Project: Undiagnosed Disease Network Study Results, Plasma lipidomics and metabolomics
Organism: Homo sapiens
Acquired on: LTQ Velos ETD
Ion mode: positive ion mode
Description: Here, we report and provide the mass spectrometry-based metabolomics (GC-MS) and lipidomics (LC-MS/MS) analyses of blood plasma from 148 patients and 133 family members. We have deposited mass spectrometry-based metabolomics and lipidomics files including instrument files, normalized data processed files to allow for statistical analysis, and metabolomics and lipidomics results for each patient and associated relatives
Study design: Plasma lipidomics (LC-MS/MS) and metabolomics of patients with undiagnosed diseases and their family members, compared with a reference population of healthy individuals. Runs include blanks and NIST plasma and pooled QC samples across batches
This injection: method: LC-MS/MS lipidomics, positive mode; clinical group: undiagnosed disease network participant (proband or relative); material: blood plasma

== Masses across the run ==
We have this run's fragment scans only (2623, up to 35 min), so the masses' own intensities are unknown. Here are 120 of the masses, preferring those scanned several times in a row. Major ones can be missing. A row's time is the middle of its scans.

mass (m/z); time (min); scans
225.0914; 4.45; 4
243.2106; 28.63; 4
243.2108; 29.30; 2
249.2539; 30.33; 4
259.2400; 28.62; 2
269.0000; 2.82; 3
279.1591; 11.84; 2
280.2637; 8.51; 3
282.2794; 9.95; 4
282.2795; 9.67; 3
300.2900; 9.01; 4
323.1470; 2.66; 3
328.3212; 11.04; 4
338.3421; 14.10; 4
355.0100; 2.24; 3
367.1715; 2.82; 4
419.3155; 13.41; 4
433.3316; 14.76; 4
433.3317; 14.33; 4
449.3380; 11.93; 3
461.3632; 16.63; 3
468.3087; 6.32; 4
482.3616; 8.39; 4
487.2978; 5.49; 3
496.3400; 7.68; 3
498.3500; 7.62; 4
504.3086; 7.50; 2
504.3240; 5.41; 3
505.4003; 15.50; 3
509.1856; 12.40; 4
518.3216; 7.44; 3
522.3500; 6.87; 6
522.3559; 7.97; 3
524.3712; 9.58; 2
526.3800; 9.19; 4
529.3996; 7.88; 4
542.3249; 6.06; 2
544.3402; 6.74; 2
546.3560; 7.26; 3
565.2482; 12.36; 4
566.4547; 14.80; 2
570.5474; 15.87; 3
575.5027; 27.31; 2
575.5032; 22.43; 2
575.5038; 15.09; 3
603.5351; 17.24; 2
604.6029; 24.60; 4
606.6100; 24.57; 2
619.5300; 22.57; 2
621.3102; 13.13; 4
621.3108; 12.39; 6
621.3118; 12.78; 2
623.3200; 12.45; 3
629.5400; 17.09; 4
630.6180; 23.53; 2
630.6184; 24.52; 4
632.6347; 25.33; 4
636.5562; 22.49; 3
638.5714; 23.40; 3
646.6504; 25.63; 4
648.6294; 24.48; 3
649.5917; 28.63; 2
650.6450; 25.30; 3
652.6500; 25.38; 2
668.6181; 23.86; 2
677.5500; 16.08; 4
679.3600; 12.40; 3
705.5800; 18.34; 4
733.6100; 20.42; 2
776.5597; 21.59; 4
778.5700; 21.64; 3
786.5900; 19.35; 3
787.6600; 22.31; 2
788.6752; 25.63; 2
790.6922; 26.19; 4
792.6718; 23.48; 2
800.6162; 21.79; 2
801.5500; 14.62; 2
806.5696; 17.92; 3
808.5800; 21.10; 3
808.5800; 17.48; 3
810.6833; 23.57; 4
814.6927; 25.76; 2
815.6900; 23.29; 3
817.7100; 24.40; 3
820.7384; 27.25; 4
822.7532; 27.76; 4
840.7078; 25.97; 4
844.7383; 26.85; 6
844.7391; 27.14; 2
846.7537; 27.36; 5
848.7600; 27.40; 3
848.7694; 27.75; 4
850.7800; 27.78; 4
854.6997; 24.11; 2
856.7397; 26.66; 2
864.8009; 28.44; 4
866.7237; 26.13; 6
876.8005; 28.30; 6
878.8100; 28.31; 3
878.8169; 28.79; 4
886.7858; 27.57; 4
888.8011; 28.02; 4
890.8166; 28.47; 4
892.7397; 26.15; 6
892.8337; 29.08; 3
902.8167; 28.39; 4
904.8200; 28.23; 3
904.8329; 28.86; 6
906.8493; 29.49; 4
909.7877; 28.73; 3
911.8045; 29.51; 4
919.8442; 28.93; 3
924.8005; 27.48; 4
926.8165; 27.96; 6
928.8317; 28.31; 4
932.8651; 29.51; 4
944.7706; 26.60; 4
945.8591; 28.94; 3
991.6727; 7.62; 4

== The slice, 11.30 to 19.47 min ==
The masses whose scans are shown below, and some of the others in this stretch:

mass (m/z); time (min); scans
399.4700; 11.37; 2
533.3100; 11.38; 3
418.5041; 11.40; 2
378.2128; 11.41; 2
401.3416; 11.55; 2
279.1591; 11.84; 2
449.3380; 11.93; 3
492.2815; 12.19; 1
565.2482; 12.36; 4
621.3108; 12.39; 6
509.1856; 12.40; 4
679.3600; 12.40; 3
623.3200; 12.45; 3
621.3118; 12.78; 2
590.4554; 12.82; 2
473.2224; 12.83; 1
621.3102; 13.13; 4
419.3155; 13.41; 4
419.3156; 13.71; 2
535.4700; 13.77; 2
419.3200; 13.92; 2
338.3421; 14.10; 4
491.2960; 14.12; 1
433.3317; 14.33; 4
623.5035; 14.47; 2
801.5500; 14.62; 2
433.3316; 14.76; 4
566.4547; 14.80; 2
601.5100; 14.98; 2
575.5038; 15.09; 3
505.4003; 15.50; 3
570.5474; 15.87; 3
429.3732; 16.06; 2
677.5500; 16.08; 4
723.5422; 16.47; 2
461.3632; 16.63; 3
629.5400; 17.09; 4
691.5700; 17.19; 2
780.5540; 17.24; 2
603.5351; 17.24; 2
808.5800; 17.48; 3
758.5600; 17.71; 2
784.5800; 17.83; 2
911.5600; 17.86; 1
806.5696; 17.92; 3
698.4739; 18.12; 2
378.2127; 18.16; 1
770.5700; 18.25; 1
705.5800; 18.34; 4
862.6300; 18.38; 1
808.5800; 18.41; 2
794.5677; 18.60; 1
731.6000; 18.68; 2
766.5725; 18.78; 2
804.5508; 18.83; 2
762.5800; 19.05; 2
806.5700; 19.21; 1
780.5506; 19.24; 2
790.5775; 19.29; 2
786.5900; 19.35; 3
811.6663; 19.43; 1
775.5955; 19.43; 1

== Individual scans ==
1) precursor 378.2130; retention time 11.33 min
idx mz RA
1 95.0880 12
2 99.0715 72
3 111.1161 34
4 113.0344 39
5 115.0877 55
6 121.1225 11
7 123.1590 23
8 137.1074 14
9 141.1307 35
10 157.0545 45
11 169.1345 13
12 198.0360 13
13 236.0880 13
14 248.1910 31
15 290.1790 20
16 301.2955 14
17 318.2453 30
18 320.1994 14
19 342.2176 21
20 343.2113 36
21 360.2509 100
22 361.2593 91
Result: Fragments with one fitting formula: 169.1345 C9H17N2O+, 137.1074 C8H13N2+, 113.0344 C4H5N2O2+.

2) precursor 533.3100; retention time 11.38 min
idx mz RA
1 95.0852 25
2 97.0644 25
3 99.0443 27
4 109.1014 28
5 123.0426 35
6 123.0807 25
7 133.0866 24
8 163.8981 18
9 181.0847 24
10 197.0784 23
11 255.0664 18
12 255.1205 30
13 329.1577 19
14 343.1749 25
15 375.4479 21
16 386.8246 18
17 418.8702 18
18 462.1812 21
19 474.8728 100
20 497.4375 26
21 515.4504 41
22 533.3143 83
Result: Ion formula probably C30H45O8+. A better scan would help confirm this.

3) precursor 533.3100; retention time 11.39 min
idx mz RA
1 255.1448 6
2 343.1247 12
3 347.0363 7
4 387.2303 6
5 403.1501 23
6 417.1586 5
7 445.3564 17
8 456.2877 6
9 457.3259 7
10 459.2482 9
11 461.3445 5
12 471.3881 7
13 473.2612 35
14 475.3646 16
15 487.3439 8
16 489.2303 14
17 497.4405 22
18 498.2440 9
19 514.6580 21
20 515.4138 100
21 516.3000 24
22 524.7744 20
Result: Ion formula probably C28H46NaO8+. A better scan would help confirm this.

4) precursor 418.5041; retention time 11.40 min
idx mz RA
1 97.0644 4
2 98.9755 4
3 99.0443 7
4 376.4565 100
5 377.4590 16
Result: Precursor loses C3H6 to 376.4565. Fragments with one fitting formula: 99.0443 C5H7O2+.

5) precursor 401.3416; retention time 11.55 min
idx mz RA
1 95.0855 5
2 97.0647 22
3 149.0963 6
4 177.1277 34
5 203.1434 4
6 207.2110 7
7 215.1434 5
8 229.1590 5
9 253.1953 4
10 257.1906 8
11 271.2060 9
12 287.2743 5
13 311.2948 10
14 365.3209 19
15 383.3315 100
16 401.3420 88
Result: C27H44O2, [M+H]+: 7-alpha-hydroxy-4-cholesten-3-one or an isomer (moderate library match). C(C)(C)CCCC(C)C1CCC2C3C(O)CC4=CC(=O)CCC4(C)C3CCC12C Alternative with the same formula: 7alpha-Hydroxy-4-cholesten-3-one (CC(C)CCCC(C)C1CCC2C3C(O)C=C4CC(=O)CCC4(C)C3CCC12C).
Peak formulas, by exact mass:
  95.0855: C7H11+
  97.0647: C6H9O+
  149.0963: C10H13O+
  177.1277: C12H17O+
  203.1434: C14H19O+
  207.2110: C15H27+
  229.1590: C16H21O+
  257.1906: C18H25O+
  271.2060: C19H27O+
  287.2743: C21H35+
  365.3209: C27H41+
  383.3315: C27H43O+
  401.3420: C27H45O2+ (precursor)

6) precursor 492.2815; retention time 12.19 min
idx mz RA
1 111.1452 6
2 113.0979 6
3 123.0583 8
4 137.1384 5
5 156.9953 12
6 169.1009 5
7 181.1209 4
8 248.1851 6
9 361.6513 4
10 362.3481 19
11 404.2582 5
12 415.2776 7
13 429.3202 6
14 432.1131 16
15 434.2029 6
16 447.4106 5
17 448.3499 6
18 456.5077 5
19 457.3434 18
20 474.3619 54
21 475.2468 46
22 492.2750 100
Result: Fragments with one fitting formula: 169.1009 C13H13+.

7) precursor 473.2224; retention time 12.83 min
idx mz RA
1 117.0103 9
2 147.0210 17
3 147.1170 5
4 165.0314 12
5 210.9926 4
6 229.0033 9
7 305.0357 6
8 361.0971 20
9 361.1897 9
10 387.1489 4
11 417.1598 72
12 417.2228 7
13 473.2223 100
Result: Precursor loses C4H8 to 417.1598. Fragments with one fitting formula: 147.1170 C11H15+.

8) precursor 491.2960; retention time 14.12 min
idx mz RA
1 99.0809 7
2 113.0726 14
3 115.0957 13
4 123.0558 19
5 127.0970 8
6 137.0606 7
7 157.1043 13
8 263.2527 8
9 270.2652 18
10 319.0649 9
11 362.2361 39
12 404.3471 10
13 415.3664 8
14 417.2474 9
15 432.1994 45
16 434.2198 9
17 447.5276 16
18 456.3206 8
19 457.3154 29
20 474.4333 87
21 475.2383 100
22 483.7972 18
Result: Fragments with one fitting formula: 137.0606 C8H9O2+, 123.0558 C6H7N2O+, 99.0809 C6H11O+.

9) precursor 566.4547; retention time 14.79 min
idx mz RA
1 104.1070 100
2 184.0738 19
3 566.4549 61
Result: The ion is C30H65NO6P+. (p = 1.00). Likely class: Glycerophospholipids.
Peak formulas, by exact mass:
  104.1070: C5H14NO+
  184.0738: C5H15NO4P+
  566.4549: C30H65NO6P+ (precursor)

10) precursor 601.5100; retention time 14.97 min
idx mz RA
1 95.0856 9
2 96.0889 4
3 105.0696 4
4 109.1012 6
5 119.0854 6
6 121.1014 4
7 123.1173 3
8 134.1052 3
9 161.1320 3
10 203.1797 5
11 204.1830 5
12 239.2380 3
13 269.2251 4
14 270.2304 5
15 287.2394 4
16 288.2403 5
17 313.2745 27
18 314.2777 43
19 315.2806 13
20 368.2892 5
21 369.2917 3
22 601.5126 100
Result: Fragments with one fitting formula: 161.1320 C12H17+, 123.1173 C9H15+, 121.1014 C9H13+, 119.0854 C9H11+, 109.1012 C8H13+, 105.0696 C8H9+, 95.0856 C7H11+.

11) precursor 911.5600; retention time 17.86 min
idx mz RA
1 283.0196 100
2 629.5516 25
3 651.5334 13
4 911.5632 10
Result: [M+Na]+ of PI 38:3, C47H85O13P. (p = 0.96).
Peak formulas, by exact mass:
  283.0196: C6H13NaO9P+
  911.5632: C47H85NaO13P+ (precursor)

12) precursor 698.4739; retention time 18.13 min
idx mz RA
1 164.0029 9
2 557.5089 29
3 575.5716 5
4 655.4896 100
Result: The ion is C36H70NNaO8P+. A better scan would help confirm this. Much of the strong signal is not assigned to this ion.

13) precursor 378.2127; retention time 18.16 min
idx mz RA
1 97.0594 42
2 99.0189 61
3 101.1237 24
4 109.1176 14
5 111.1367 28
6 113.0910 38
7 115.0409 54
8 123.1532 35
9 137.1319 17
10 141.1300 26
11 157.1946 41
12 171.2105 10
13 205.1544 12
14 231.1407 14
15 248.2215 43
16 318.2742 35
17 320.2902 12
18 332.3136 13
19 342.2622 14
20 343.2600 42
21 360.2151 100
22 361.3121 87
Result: Fragments with one fitting formula: 171.2105 C12H27+, 157.1946 C11H25+, 137.1319 C10H17+, 99.0189 C3H3N2O2+.

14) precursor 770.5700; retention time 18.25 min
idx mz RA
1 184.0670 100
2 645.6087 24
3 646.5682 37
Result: Ion formula probably C43H81NO8P+. Much of the strong signal is not assigned to this ion.

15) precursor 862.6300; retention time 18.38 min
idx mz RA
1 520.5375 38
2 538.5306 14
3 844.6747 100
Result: Ion formula probably C46H88NO13+. A better scan would help confirm this. Much of the strong signal is not assigned to this ion.

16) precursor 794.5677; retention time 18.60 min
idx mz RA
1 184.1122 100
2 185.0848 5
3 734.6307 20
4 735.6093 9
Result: Ion formula probably C45H81NO8P+. (p = 0.56).
Peak formulas, by exact mass:
  184.1122: C13H14N+

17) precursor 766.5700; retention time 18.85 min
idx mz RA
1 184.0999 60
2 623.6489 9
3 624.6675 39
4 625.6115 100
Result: Ion formula probably C44H81NO7P+. A better scan would help confirm this.

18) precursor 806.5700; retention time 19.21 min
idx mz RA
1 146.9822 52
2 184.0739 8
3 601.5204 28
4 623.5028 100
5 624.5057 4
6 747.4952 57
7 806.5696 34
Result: Ion formula probably C44H82NNaO8P+. (p = 0.74). Likely class: Glycerophospholipids.
Peak formulas, by exact mass:
  146.9822: C2H5NaO4P+
  747.4952: C41H73NaO8P+
  806.5696: C44H82NNaO8P+ (precursor)

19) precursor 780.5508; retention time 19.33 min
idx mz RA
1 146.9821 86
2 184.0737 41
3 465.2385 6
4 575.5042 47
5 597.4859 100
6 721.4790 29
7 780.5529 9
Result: Ion C42H80NNaO8P+, likely [M+Na]+ of C42H80NO8P; structure open. (p = 0.96). Likely class: Glycerophospholipids.
Peak formulas, by exact mass:
  146.9821: C2H5NaO4P+
  465.2385: C23H39NaO6P+
  721.4790: C39H71NaO8P+
  780.5529: C42H80NNaO8P+ (precursor)

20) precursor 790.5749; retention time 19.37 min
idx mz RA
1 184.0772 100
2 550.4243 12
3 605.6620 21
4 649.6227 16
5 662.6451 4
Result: Ion formula probably C46H81NO7P+. A better scan would help confirm this.

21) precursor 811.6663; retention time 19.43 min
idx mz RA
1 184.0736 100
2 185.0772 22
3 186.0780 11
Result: SM 42:3;O2, C47H91N2O6P, [M+H]+; sphingomyelin by its class-specific fragments.
Peak formulas, by exact mass:
  184.0736: C5H15NO4P+

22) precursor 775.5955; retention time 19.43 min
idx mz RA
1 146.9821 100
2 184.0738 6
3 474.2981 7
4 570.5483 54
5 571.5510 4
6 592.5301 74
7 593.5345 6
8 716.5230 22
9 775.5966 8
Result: Ion formula probably C42H84N2O8P+. A better scan would help confirm this. (p = 0.78).
Peak formulas, by exact mass:
  184.0738: C5H15NO4P+
  474.2981: C24H45NO6P+
  570.5483: C35H72NO4+
  592.5301: C37H70NO4+
  716.5230: C39H75NO8P+
  775.5966: C42H84N2O8P+ (precursor)

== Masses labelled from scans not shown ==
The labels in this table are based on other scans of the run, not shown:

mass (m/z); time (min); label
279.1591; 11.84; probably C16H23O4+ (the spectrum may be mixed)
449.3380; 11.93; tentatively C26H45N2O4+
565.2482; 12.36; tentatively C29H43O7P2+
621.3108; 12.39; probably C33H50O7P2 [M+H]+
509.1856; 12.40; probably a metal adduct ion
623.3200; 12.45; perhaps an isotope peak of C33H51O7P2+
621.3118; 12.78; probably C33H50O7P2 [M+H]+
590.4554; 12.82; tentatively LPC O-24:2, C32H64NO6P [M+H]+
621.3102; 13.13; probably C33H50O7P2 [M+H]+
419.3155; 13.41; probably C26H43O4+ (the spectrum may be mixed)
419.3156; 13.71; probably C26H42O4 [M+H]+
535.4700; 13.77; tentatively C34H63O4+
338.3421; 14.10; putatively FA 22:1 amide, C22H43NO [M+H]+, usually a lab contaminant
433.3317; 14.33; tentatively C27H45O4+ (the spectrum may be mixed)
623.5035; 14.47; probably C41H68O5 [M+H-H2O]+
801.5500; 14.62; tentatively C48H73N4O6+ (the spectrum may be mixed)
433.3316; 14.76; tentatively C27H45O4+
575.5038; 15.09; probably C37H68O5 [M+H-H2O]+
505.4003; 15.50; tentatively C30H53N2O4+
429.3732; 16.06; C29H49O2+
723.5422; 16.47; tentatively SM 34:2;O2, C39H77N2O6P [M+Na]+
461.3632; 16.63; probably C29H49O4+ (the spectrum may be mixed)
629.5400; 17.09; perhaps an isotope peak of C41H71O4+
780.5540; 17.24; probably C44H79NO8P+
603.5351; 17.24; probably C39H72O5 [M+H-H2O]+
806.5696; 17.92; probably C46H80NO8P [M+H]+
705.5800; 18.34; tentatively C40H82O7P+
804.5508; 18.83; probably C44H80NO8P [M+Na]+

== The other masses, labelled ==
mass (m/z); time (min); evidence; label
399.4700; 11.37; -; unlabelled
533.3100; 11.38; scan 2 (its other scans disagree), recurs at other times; tentatively C30H45O8+ (perhaps background, or a peak's tail)
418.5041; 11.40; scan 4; unlabelled
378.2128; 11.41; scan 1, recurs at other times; unlabelled (perhaps background, or a peak's tail)
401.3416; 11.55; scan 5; tentatively 7-alpha-hydroxy-4-cholesten-3-one or an isomer, C27H44O2 [M+H]+
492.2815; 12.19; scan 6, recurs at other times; unlabelled (perhaps background, or a peak's tail)
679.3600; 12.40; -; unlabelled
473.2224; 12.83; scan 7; unlabelled
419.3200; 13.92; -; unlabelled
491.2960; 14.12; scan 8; unlabelled
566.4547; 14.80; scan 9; C30H65NO6P+
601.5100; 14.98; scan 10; unlabelled
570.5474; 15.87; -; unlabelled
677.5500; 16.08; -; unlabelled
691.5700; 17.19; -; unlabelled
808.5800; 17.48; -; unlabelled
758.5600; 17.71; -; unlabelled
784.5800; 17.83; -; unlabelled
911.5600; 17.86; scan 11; PI 38:3, C47H85O13P [M+Na]+
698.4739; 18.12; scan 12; probably C36H70NNaO8P+ (the spectrum may be mixed)
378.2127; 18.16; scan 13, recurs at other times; unlabelled (perhaps background, or a peak's tail)
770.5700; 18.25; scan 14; tentatively C43H81NO8P+ (the spectrum may be mixed)
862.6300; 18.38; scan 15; tentatively C46H88NO13+ (the spectrum may be mixed)
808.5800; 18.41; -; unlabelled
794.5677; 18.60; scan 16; tentatively C45H81NO8P+
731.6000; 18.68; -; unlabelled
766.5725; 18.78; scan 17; tentatively C44H81NO7P+
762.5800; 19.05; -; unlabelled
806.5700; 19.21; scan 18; tentatively C44H82NNaO8P+
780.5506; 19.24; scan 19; probably C42H80NO8P [M+Na]+
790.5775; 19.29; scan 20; tentatively C46H81NO7P+
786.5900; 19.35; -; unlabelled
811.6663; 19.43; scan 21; SM 42:3;O2, C47H91N2O6P [M+H]+
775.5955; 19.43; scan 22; tentatively C42H84N2O8P+